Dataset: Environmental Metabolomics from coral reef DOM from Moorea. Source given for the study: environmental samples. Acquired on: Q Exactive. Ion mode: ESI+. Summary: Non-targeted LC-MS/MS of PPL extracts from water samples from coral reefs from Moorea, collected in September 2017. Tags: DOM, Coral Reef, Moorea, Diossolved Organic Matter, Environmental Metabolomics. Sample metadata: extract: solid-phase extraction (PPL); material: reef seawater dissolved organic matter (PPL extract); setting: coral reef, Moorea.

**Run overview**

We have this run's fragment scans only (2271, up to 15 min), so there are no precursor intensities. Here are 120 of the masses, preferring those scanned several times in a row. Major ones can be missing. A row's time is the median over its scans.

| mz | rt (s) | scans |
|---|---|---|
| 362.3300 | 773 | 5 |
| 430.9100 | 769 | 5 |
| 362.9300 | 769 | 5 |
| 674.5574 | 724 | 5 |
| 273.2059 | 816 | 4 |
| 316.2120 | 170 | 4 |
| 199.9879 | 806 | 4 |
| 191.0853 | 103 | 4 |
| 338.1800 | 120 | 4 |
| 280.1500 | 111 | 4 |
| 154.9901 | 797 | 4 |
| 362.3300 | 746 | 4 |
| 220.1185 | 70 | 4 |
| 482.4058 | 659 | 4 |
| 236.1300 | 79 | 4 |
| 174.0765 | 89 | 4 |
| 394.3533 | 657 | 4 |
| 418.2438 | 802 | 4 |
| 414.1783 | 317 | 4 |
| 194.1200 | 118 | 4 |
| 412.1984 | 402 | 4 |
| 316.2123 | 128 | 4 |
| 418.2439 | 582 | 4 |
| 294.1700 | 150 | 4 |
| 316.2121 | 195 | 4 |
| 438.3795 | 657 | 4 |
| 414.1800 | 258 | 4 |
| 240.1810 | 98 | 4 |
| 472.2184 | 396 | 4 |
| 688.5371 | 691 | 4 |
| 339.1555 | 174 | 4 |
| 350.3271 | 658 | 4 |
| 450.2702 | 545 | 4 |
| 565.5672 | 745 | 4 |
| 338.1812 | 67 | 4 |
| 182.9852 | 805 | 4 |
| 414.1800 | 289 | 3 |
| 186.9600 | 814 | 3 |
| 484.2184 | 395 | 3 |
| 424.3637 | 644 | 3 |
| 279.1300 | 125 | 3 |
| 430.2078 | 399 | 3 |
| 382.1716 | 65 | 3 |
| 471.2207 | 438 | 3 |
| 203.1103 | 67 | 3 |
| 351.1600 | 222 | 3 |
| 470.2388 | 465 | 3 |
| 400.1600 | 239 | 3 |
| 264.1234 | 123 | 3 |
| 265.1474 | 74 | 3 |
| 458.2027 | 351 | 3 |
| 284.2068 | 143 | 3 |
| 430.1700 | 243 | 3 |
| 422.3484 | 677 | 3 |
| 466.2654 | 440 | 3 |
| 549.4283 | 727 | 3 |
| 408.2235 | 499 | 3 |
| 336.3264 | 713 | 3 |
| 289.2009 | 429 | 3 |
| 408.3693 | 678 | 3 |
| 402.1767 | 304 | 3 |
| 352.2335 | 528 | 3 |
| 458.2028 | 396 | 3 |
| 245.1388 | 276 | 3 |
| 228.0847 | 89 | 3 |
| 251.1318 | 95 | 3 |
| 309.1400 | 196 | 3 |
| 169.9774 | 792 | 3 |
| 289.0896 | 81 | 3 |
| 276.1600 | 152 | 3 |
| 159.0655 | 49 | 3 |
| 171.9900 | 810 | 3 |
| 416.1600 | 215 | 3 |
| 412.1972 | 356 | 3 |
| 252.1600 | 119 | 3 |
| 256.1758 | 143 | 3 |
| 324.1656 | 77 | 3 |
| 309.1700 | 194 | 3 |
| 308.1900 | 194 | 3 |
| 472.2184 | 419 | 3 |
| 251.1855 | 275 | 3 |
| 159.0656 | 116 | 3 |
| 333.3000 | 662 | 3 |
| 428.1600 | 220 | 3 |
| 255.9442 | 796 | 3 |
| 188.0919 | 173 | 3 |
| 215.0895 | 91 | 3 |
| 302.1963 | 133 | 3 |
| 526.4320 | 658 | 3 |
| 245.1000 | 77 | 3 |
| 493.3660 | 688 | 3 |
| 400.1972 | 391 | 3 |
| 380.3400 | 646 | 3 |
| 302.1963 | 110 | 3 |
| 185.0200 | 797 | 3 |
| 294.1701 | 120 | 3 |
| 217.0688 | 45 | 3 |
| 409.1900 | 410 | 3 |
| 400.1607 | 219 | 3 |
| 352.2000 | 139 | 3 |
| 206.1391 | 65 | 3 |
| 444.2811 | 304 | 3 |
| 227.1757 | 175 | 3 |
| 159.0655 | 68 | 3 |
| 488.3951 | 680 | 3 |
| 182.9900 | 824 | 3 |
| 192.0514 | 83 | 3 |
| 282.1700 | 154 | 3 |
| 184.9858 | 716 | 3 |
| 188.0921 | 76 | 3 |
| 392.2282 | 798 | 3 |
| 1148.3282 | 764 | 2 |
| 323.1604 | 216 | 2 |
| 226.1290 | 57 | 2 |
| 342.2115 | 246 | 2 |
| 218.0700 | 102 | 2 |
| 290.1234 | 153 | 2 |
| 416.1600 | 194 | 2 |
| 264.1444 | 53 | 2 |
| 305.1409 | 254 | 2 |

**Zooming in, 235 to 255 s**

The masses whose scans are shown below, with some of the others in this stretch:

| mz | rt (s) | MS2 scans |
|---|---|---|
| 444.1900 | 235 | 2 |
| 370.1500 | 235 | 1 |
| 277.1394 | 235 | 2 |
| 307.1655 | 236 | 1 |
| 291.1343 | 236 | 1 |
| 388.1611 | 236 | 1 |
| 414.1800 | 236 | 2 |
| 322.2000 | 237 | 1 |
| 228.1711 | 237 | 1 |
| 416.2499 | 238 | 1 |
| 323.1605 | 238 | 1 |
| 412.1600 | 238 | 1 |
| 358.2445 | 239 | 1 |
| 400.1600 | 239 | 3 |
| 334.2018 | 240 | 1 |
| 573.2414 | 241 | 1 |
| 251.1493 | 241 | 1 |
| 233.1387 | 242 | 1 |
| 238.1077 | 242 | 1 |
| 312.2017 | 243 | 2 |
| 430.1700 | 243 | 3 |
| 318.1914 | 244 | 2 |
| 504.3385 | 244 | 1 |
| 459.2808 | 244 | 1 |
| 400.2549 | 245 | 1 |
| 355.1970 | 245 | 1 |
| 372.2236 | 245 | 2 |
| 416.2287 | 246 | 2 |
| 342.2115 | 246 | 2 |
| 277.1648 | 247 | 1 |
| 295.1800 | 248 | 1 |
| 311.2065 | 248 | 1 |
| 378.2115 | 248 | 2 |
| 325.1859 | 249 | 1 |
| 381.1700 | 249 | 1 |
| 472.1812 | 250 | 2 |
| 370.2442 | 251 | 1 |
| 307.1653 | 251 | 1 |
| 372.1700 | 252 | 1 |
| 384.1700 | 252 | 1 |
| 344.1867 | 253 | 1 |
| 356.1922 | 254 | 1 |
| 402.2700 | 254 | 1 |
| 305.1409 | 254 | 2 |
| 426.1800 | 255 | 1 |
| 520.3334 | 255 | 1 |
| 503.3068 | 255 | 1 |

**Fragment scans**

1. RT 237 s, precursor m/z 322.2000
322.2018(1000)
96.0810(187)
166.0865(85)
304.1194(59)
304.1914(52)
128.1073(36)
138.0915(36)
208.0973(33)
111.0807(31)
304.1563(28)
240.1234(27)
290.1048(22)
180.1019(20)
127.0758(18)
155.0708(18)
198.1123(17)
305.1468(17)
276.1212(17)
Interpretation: Best ion formula, uncertain: C18H28NO4+.
Fragment ions:
322.2018 precursor
304.1914 C18H26NO3+ (H2O lost)
240.1234 C12H18NO4+ (C6H10 lost)
208.0973 C11H14NO3+
198.1123 C10H16NO3+
180.1019 C10H14NO2+
166.0865 C9H12NO2+
155.0708 C8H11O3+
138.0915 C8H12NO+
128.1073 C7H14NO+
127.0758 C7H11O2+
111.0807 C7H11O+
96.0810 C6H10N+

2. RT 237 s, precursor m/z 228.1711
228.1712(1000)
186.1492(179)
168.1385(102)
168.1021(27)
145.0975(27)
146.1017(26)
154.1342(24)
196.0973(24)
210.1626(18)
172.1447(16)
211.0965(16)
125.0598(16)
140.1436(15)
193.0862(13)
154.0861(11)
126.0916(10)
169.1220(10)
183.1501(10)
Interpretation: Likely formula C11H21N3O2 ([M+H]+, ion C11H22N3O2+).
Fragment ions:
228.1712 precursor
186.1492 C10H20NO2+ (CH2N2 lost)
183.1501 C10H19N2O+ (CH3NO lost)
172.1447 C8H18N3O+ (C3H4O lost)
169.1220 C10H17O2+ (CH5N3 lost)
168.1385 C10H18NO+ (CH4N2O lost)
168.1021 C9H14NO2+ (C2H8N2 lost)
154.1342 C8H16N3+ (C3H6O2 lost)
154.0861 C8H12NO2+ (C3H10N2 lost)
145.0975 C6H13N2O2+ (C5H9N lost)
140.1436 C9H18N+ (C2H4N2O2 lost)
126.0916 C7H12NO+
125.0598 C7H9O2+

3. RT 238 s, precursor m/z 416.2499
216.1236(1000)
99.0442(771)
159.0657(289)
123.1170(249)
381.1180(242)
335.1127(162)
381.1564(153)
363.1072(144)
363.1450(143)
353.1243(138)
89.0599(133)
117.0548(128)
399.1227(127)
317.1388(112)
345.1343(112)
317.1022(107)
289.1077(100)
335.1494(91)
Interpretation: Composition C17H38NO10+; not identified further. This scan alone may not settle the call.
Fragment ions:
216.1236 C10H18NO4+
159.0657 C7H11O4+
123.1170 C9H15+
117.0548 C5H9O3+
99.0442 C5H7O2+
89.0599 C4H9O2+

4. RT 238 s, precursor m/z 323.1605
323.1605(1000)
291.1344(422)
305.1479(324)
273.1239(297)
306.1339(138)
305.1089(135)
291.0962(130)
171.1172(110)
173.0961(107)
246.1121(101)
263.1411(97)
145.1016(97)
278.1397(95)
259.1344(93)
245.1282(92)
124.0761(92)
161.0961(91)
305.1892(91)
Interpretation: Best ion formula, uncertain: C16H23N2O5+.
Fragment ions:
323.1605 precursor
306.1339 C16H20NO5+ (NH3 lost)
291.1344 C15H19N2O4+ (CH4O lost)
278.1397 C15H20NO4+ (CH3NO lost)
273.1239 C15H17N2O3+
246.1121 C14H16NO3+ (C2H7NO2 lost)
245.1282 C14H17N2O2+ (C2H6O3 lost)
173.0961 C12H13O+
171.1172 C13H15+
161.0961 C11H13O+
145.1016 C11H13+
124.0761 C7H10NO+

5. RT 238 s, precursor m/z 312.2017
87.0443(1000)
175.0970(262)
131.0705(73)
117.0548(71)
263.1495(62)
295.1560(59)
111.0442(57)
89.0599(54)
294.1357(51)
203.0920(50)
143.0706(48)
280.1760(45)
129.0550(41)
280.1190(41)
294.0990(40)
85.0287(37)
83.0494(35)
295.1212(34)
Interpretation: Likely formula C13H26O7 ([M+NH4]+, ion C13H30NO7+).
Fragment ions:
280.1760 C12H26NO6+ (CH4O lost)
263.1495 C12H23O6+
143.0706 C7H11O3+
131.0705 C6H11O3+
129.0550 C6H9O3+
117.0548 C5H9O3+
111.0442 C6H7O2+
89.0599 C4H9O2+
87.0443 C4H7O2+

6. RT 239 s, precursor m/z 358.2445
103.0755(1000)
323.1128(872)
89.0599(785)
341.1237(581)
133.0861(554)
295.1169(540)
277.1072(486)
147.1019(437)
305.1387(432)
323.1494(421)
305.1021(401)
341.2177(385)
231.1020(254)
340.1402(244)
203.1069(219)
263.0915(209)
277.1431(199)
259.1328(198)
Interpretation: Tentatively COCCOCCOCCOCCOCCOCCOCCO or a related isomer (C15H32O8, [M+NH4]+).

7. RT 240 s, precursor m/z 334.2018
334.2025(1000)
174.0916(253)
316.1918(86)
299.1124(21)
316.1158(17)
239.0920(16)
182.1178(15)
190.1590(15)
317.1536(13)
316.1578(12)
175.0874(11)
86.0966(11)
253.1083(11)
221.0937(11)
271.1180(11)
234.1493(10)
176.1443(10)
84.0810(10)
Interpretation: Likely formula C19H27NO4 ([M+H]+, ion C19H28NO4+).
Fragment ions:
334.2025 precursor
316.1918 C19H26NO3+ (H2O lost)
190.1590 C13H20N+
182.1178 C10H16NO2+
174.0916 C11H12NO+
86.0966 C5H12N+

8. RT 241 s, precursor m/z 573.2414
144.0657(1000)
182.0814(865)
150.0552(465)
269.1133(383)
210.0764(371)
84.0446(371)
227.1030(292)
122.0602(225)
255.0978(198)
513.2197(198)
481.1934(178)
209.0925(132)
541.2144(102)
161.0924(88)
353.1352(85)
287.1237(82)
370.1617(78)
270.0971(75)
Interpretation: Composition C24H37N4O12+; not identified further. Likely class: Carboxylic acids and derivatives.
Fragment ions:
541.2144 C23H33N4O11+ (CH4O lost)
513.2197 C22H33N4O10+ (C2H4O2 lost)
481.1934 C21H29N4O9+ (C3H8O3 lost)
370.1617 C16H24N3O7+
353.1352 C16H21N2O7+
287.1237 C12H19N2O6+
270.0971 C12H16NO6+
269.1133 C12H17N2O5+
255.0978 C11H15N2O5+
227.1030 C10H15N2O4+
210.0764 C10H12NO4+
209.0925 C10H13N2O3+
182.0814 C9H12NO3+
161.0924 C6H13N2O3+
150.0552 C8H8NO2+
144.0657 C6H10NO3+
122.0602 C7H8NO+
84.0446 C4H6NO+

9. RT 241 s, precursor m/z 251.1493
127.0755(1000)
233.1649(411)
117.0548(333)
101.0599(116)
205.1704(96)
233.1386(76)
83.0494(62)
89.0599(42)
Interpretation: Likely formula C11H22O6 ([M+H]+, ion C11H23O6+).
Chance of each structure for C11H22O6 [M+H]+:
O=C(CCCCO)OCCOCCOCCO (in silico): 0.11
other: 0.89
Fragment ions:
233.1386 C11H21O5+ (H2O lost)
127.0755 C7H11O2+
117.0548 C5H9O3+
101.0599 C5H9O2+
89.0599 C4H9O2+
83.0494 C5H7O+

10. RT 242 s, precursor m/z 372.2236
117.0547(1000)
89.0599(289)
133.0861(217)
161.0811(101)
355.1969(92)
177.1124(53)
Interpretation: [M+NH4]+ of C15H30O9, probably COC(=O)COCCOCCOCCOCCOCCOCCO. Likely class: Carboxylic acids and derivatives.
Chance of each structure for C15H30O9 [M+NH4]+:
COC(=O)COCCOCCOCCOCCOCCOCCO: 0.73
O=C(O)CCOCCOCCOCCOCCOCCOCCO: 0.05
other: 0.22
Fragment ions:
355.1969 C15H31O9+ (NH3 lost)
177.1124 C8H17O4+
161.0811 C7H13O4+
133.0861 C6H13O3+
117.0547 C5H9O3+
89.0599 C4H9O2+

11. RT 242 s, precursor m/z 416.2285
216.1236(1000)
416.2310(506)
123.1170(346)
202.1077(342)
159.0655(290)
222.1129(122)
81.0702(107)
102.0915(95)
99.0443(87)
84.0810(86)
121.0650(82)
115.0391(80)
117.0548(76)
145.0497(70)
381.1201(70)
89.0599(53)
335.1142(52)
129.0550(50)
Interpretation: Candidate ion formulas, none certain: C20H34NO8+, score 0.72. Assuming C20H34NO8+: assigned product ions: 222.1129 C12H16NO3+, 216.1236 C10H18NO4+, 202.1077 C9H16NO4+, 159.0655 C7H11O4+, 145.0497 C6H9O4+, 129.0550 C6H9O3+, 123.1170 C9H15+, 121.0650 C8H9O+, 117.0548 C5H9O3+, 115.0391 C5H7O3+, 99.0443 C5H7O2+, 89.0599 C4H9O2+, 81.0702 C6H9+.

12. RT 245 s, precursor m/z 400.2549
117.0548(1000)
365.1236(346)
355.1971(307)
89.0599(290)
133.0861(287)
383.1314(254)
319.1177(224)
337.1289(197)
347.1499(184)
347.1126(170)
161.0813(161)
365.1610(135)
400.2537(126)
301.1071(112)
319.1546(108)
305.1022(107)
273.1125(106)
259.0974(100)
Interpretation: Best ion formula, uncertain: C17H38NO9+.
Fragment ions:
400.2537 precursor
355.1971 C15H31O9+ (C2H7N lost)
161.0813 C7H13O4+
133.0861 C6H13O3+
117.0548 C5H9O3+
89.0599 C4H9O2+

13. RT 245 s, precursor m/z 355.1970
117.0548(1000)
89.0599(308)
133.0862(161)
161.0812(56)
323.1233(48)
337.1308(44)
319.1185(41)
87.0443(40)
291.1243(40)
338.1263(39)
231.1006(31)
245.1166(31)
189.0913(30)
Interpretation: Elutes with scan 10, and together they fit one molecule, C15H30O9, as [M+NH4]+ there and [M+H]+ here. Tentatively COC(=O)COCCOCCOCCOCCOCCOCCO or a related isomer (C15H30O9, [M+H]+).
Chance of each structure for C15H30O9 [M+H]+:
COC(=O)COCCOCCOCCOCCOCCOCCO: 0.27
other: 0.73
Fragment ions:
161.0812 C7H13O4+
133.0862 C6H13O3+
117.0548 C5H9O3+
89.0599 C4H9O2+
87.0443 C4H7O2+

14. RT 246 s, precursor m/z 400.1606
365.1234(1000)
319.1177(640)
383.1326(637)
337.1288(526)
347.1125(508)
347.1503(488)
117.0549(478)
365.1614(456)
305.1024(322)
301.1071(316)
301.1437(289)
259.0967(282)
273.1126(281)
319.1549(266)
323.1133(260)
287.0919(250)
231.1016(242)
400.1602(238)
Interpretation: Likely formula C18H22O9 ([M+NH4]+, ion C18H26NO9+).
Fragment ions:
400.1602 precursor
365.1234 C18H21O8+ (H2O + NH3 lost)
347.1125 C18H19O7+ (2 H2O + NH3 lost)
337.1288 C17H21O7+ (CH5NO2 lost)
323.1133 C16H19O7+ (C2H7NO2 lost)
319.1177 C17H19O6+
305.1024 C16H17O6+
301.1071 C17H17O5+
287.0919 C16H15O5+
273.1126 C16H17O4+
259.0967 C15H15O4+
231.1016 C14H15O3+
117.0549 C5H9O3+

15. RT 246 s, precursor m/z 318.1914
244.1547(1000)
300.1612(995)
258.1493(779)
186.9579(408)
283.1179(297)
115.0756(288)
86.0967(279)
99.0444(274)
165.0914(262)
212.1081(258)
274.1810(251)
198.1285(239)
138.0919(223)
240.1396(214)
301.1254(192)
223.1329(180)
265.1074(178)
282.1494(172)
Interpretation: Best ion formula, uncertain: C15H28NO6+. This scan alone may not settle the call.

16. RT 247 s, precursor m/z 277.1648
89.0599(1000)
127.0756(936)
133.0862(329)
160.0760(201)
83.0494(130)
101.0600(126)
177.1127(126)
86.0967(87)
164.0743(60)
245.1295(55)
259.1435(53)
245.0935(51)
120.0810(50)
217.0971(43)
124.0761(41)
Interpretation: Likely formula C13H24O6 ([M+H]+, ion C13H25O6+).
Fragment ions:
177.1127 C8H17O4+
133.0862 C6H13O3+
127.0756 C7H11O2+
101.0600 C5H9O2+
89.0599 C4H9O2+
83.0494 C5H7O+

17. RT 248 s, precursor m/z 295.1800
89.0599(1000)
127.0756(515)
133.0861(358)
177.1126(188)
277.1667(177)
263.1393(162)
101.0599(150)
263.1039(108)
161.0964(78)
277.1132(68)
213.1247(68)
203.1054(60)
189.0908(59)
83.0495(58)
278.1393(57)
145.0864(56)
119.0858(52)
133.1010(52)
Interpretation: Small ions: 145.0864 C7H13O3+, 133.1010 C10H13+, 133.0861 C6H13O3+, 119.0858 C9H11+, 101.0599 C5H9O2+, 89.0599 C4H9O2+, 83.0495 C5H7O+. Commonly read as 133.0861 (polyethylene glycol unit), 89.0599 (polyethylene glycol unit), though other structures fit.

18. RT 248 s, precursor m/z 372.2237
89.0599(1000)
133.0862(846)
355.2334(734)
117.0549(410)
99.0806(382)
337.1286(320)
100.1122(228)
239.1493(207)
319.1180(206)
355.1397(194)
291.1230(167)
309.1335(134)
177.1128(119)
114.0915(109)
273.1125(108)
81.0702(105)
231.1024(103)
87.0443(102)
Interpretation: Composition C15H34NO9+; not identified further.
Fragment ions:
239.1493 C10H23O6+
177.1128 C8H17O4+
133.0862 C6H13O3+
117.0549 C5H9O3+
99.0806 C6H11O+
89.0599 C4H9O2+
87.0443 C4H7O2+
81.0702 C6H9+

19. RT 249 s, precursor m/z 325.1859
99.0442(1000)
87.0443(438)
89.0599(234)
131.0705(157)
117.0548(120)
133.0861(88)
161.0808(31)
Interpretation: Likely formula C14H28O8 ([M+H]+, ion C14H29O8+).
Chance of each structure for C14H28O8 [M+H]+:
COC(=O)CCOCCOCCOCCOCCOCCO: 0.14
other: 0.86
Fragment ions:
133.0861 C6H13O3+
131.0705 C6H11O3+
117.0548 C5H9O3+
99.0442 C5H7O2+
89.0599 C4H9O2+
87.0443 C4H7O2+

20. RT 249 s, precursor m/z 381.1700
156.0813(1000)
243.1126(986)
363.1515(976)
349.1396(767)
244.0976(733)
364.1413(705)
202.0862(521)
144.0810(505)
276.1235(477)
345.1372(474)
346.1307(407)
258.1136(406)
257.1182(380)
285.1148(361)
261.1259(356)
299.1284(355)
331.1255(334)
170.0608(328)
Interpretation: Likely calcium adduct ion: CaC17H29N2O5+.

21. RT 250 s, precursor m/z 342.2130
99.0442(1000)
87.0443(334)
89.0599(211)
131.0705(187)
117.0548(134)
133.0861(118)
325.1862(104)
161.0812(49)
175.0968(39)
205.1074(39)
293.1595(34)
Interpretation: Comes out with scan 19, and together they fit one molecule, C14H28O8, as [M+H]+ there and [M+NH4]+ here. The ion is then C14H32NO8+.
Chance of each structure for C14H28O8 [M+NH4]+:
COC(=O)CCOCCOCCOCCOCCOCCO: 0.23
other: 0.77
Fragment ions:
325.1862 C14H29O8+ (NH3 lost)
161.0812 C7H13O4+
133.0861 C6H13O3+
131.0705 C6H11O3+
117.0548 C5H9O3+
99.0442 C5H7O2+
89.0599 C4H9O2+
87.0443 C4H7O2+

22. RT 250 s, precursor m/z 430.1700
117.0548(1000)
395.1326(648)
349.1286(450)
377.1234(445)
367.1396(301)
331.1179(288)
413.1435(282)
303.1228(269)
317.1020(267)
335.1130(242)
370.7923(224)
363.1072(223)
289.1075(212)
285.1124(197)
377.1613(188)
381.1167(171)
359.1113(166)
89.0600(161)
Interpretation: Likely formula C19H24O10 ([M+NH4]+, ion C19H28NO10+).
Fragment ions:
413.1435 C19H25O10+ (NH3 lost)
377.1234 C19H21O8+ (2 H2O + NH3 lost)
367.1396 C18H23O8+ (CH5NO2 lost)
363.1072 C18H19O8+
349.1286 C18H21O7+
335.1130 C17H19O7+
331.1179 C18H19O6+
317.1020 C17H17O6+
303.1228 C17H19O5+
289.1075 C16H17O5+
285.1124 C17H17O4+
117.0548 C5H9O3+
89.0600 C4H9O2+

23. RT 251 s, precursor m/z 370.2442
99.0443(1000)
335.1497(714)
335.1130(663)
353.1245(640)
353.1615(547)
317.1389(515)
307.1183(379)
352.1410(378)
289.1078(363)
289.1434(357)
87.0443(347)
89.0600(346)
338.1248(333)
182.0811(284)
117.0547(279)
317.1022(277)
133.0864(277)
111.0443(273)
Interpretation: Composition C16H36NO8+; not identified further. This scan alone may not settle the call. Some main peaks are unassigned, so the spectrum may be mixed.

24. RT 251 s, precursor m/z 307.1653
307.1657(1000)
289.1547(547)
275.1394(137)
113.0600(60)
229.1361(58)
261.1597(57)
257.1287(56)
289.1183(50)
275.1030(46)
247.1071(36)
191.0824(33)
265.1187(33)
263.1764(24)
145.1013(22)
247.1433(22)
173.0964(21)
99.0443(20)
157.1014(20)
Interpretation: Likely formula C16H22N2O4 ([M+H]+, ion C16H23N2O4+).
Fragment ions:
307.1657 precursor
289.1547 C16H21N2O3+ (H2O lost)
275.1394 C15H19N2O3+ (CH4O lost)
265.1187 C13H17N2O4+ (C3H6 lost)
263.1764 C15H23N2O2+ (CO2 lost)
261.1597 C15H21N2O2+ (CH2O2 lost)
257.1287 C15H17N2O2+
247.1071 C13H15N2O3+ (C3H8O lost)
191.0824 C10H11N2O2+
145.1013 C11H13+
113.0600 C6H9O2+

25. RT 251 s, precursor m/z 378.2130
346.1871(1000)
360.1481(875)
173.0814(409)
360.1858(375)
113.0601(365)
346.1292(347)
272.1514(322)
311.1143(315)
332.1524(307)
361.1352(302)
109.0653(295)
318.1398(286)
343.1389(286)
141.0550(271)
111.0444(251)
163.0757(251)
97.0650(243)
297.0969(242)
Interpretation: Mass differences fit CH4O to 346.1871. Small ions: 173.0814 C8H13O4+, 141.0550 C7H9O3+, 113.0601 C6H9O2+, 111.0444 C6H7O2+, 109.0653 C7H9O+, 97.0650 C6H9O+.

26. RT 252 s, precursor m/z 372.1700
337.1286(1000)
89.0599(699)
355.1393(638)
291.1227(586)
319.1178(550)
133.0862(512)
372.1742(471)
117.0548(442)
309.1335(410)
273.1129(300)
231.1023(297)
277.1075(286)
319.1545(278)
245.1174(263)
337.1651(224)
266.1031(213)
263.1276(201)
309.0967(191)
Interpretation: Likely calcium adduct ion: CaC16H30NO6+.

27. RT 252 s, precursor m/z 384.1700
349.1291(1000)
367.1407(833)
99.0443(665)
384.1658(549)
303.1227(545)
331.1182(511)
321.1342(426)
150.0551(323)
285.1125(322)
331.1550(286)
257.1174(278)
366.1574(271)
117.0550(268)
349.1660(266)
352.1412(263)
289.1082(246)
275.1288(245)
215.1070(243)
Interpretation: Reads as metal adduct ion.

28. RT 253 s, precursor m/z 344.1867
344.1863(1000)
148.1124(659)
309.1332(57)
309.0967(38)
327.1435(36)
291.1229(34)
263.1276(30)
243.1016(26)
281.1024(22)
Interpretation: Best ion formula, uncertain: C20H26NO4+.
Fragment ions:
344.1863 precursor
263.1276 C15H19O4+ (C5H7N lost)
148.1124 C10H14N+

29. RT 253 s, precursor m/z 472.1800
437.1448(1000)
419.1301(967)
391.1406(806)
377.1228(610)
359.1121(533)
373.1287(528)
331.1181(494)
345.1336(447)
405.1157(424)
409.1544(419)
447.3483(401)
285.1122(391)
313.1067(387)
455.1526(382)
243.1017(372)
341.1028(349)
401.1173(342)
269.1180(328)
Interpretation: Likely formula C21H26O11 ([M+NH4]+, ion C21H30NO11+).
Fragment ions:
437.1448 C21H25O10+ (H2O + NH3 lost)
377.1228 C19H21O8+
373.1287 C20H21O7+
359.1121 C19H19O7+
345.1336 C19H21O6+
341.1028 C19H17O6+
331.1181 C18H19O6+
313.1067 C18H17O5+
243.1017 C15H15O3+

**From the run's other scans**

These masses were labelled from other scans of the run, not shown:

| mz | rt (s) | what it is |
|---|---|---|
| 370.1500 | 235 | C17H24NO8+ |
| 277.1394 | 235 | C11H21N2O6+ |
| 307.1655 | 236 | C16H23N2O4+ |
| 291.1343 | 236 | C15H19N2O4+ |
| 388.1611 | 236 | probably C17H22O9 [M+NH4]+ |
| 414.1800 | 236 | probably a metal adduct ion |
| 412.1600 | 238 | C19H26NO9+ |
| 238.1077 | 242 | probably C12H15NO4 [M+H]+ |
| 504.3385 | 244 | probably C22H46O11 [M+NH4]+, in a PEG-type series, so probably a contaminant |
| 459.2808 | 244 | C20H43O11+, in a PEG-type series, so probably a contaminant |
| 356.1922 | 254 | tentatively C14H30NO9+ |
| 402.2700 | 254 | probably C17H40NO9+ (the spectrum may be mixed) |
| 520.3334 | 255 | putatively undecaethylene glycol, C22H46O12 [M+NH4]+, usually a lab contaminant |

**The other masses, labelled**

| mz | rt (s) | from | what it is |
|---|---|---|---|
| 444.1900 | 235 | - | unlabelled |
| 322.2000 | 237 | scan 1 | tentatively C18H28NO4+ |
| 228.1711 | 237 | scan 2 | probably C11H21N3O2 [M+H]+ |
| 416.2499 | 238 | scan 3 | probably C17H38NO10+, in a PEG-type series, so probably a contaminant |
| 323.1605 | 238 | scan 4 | tentatively C16H23N2O5+ |
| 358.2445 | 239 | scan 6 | tentatively COCCOCCOCCOCCOCCOCCOCCO or an isomer, C15H32O8 [M+NH4]+, usually a lab contaminant |
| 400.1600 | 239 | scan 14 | probably C18H22O9 [M+NH4]+ |
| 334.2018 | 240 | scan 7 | probably C19H27NO4 [M+H]+ |
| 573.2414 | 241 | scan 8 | C24H37N4O12+ |
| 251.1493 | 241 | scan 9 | probably C11H22O6 [M+H]+ |
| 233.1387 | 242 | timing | probably [M+H-H2O]+ of the molecule that gives 251.1493 (C11H22O6) |
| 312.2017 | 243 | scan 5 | probably C13H26O7 [M+NH4]+, in a PEG-type series, so probably a contaminant |
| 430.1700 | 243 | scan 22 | probably C19H24O10 [M+NH4]+ |
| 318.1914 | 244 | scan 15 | tentatively C15H28NO6+ |
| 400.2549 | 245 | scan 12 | tentatively C17H38NO9+, in a PEG-type series, so probably a contaminant |
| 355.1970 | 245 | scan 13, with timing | probably [M+H]+ of the molecule that gives 372.2236 (likely COC(=O)COCCOCCOCCOCCOCCOCCO), usually a lab contaminant |
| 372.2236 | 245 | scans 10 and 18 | likely COC(=O)COCCOCCOCCOCCOCCOCCO, C15H30O9 [M+NH4]+, usually a lab contaminant |
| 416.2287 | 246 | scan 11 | unlabelled |
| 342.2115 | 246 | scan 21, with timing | probably [M+NH4]+ of the molecule that gives 325.1859 (C14H28O8) |
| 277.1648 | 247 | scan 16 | probably C13H24O6 [M+H]+ |
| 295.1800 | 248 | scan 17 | unlabelled |
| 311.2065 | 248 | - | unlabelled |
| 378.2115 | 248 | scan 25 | unlabelled |
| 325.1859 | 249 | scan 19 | probably C14H28O8 [M+H]+ |
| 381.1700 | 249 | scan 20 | probably a calcium adduct ion |
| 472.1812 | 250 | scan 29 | probably C21H26O11 [M+NH4]+ |
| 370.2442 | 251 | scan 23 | probably C16H36NO8+ (the spectrum may be mixed) |
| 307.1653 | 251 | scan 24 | probably C16H22N2O4 [M+H]+ |
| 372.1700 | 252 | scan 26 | probably a calcium adduct ion |
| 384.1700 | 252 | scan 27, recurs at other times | probably a metal adduct ion (perhaps background, or a peak's tail) |
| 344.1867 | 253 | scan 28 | tentatively C20H26NO4+ |
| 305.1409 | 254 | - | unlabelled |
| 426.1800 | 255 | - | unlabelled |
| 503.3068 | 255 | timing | probably [M+H]+ of the molecule that gives 520.3334 (putatively undecaethylene glycol), usually a lab contaminant |

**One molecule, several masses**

- At 241 s, 2 masses probably come from one molecule, C11H22O6: 251.1493 [M+H]+ and 233.1387 [M+H-H2O]+.
- At 245 s, 2 masses probably come from one molecule, likely COC(=O)COCCOCCOCCOCCOCCOCCO (C15H30O9), usually a lab contaminant: 372.2236 [M+NH4]+ and 355.1970 [M+H]+.
- At 249 s, 2 masses probably come from one molecule, C14H28O8: 325.1859 [M+H]+ and 342.2115 [M+NH4]+.
- At 255 s, 2 masses probably come from one molecule, putatively undecaethylene glycol (C22H46O12), usually a lab contaminant: 520.3334 [M+NH4]+ and 503.3068 [M+H]+.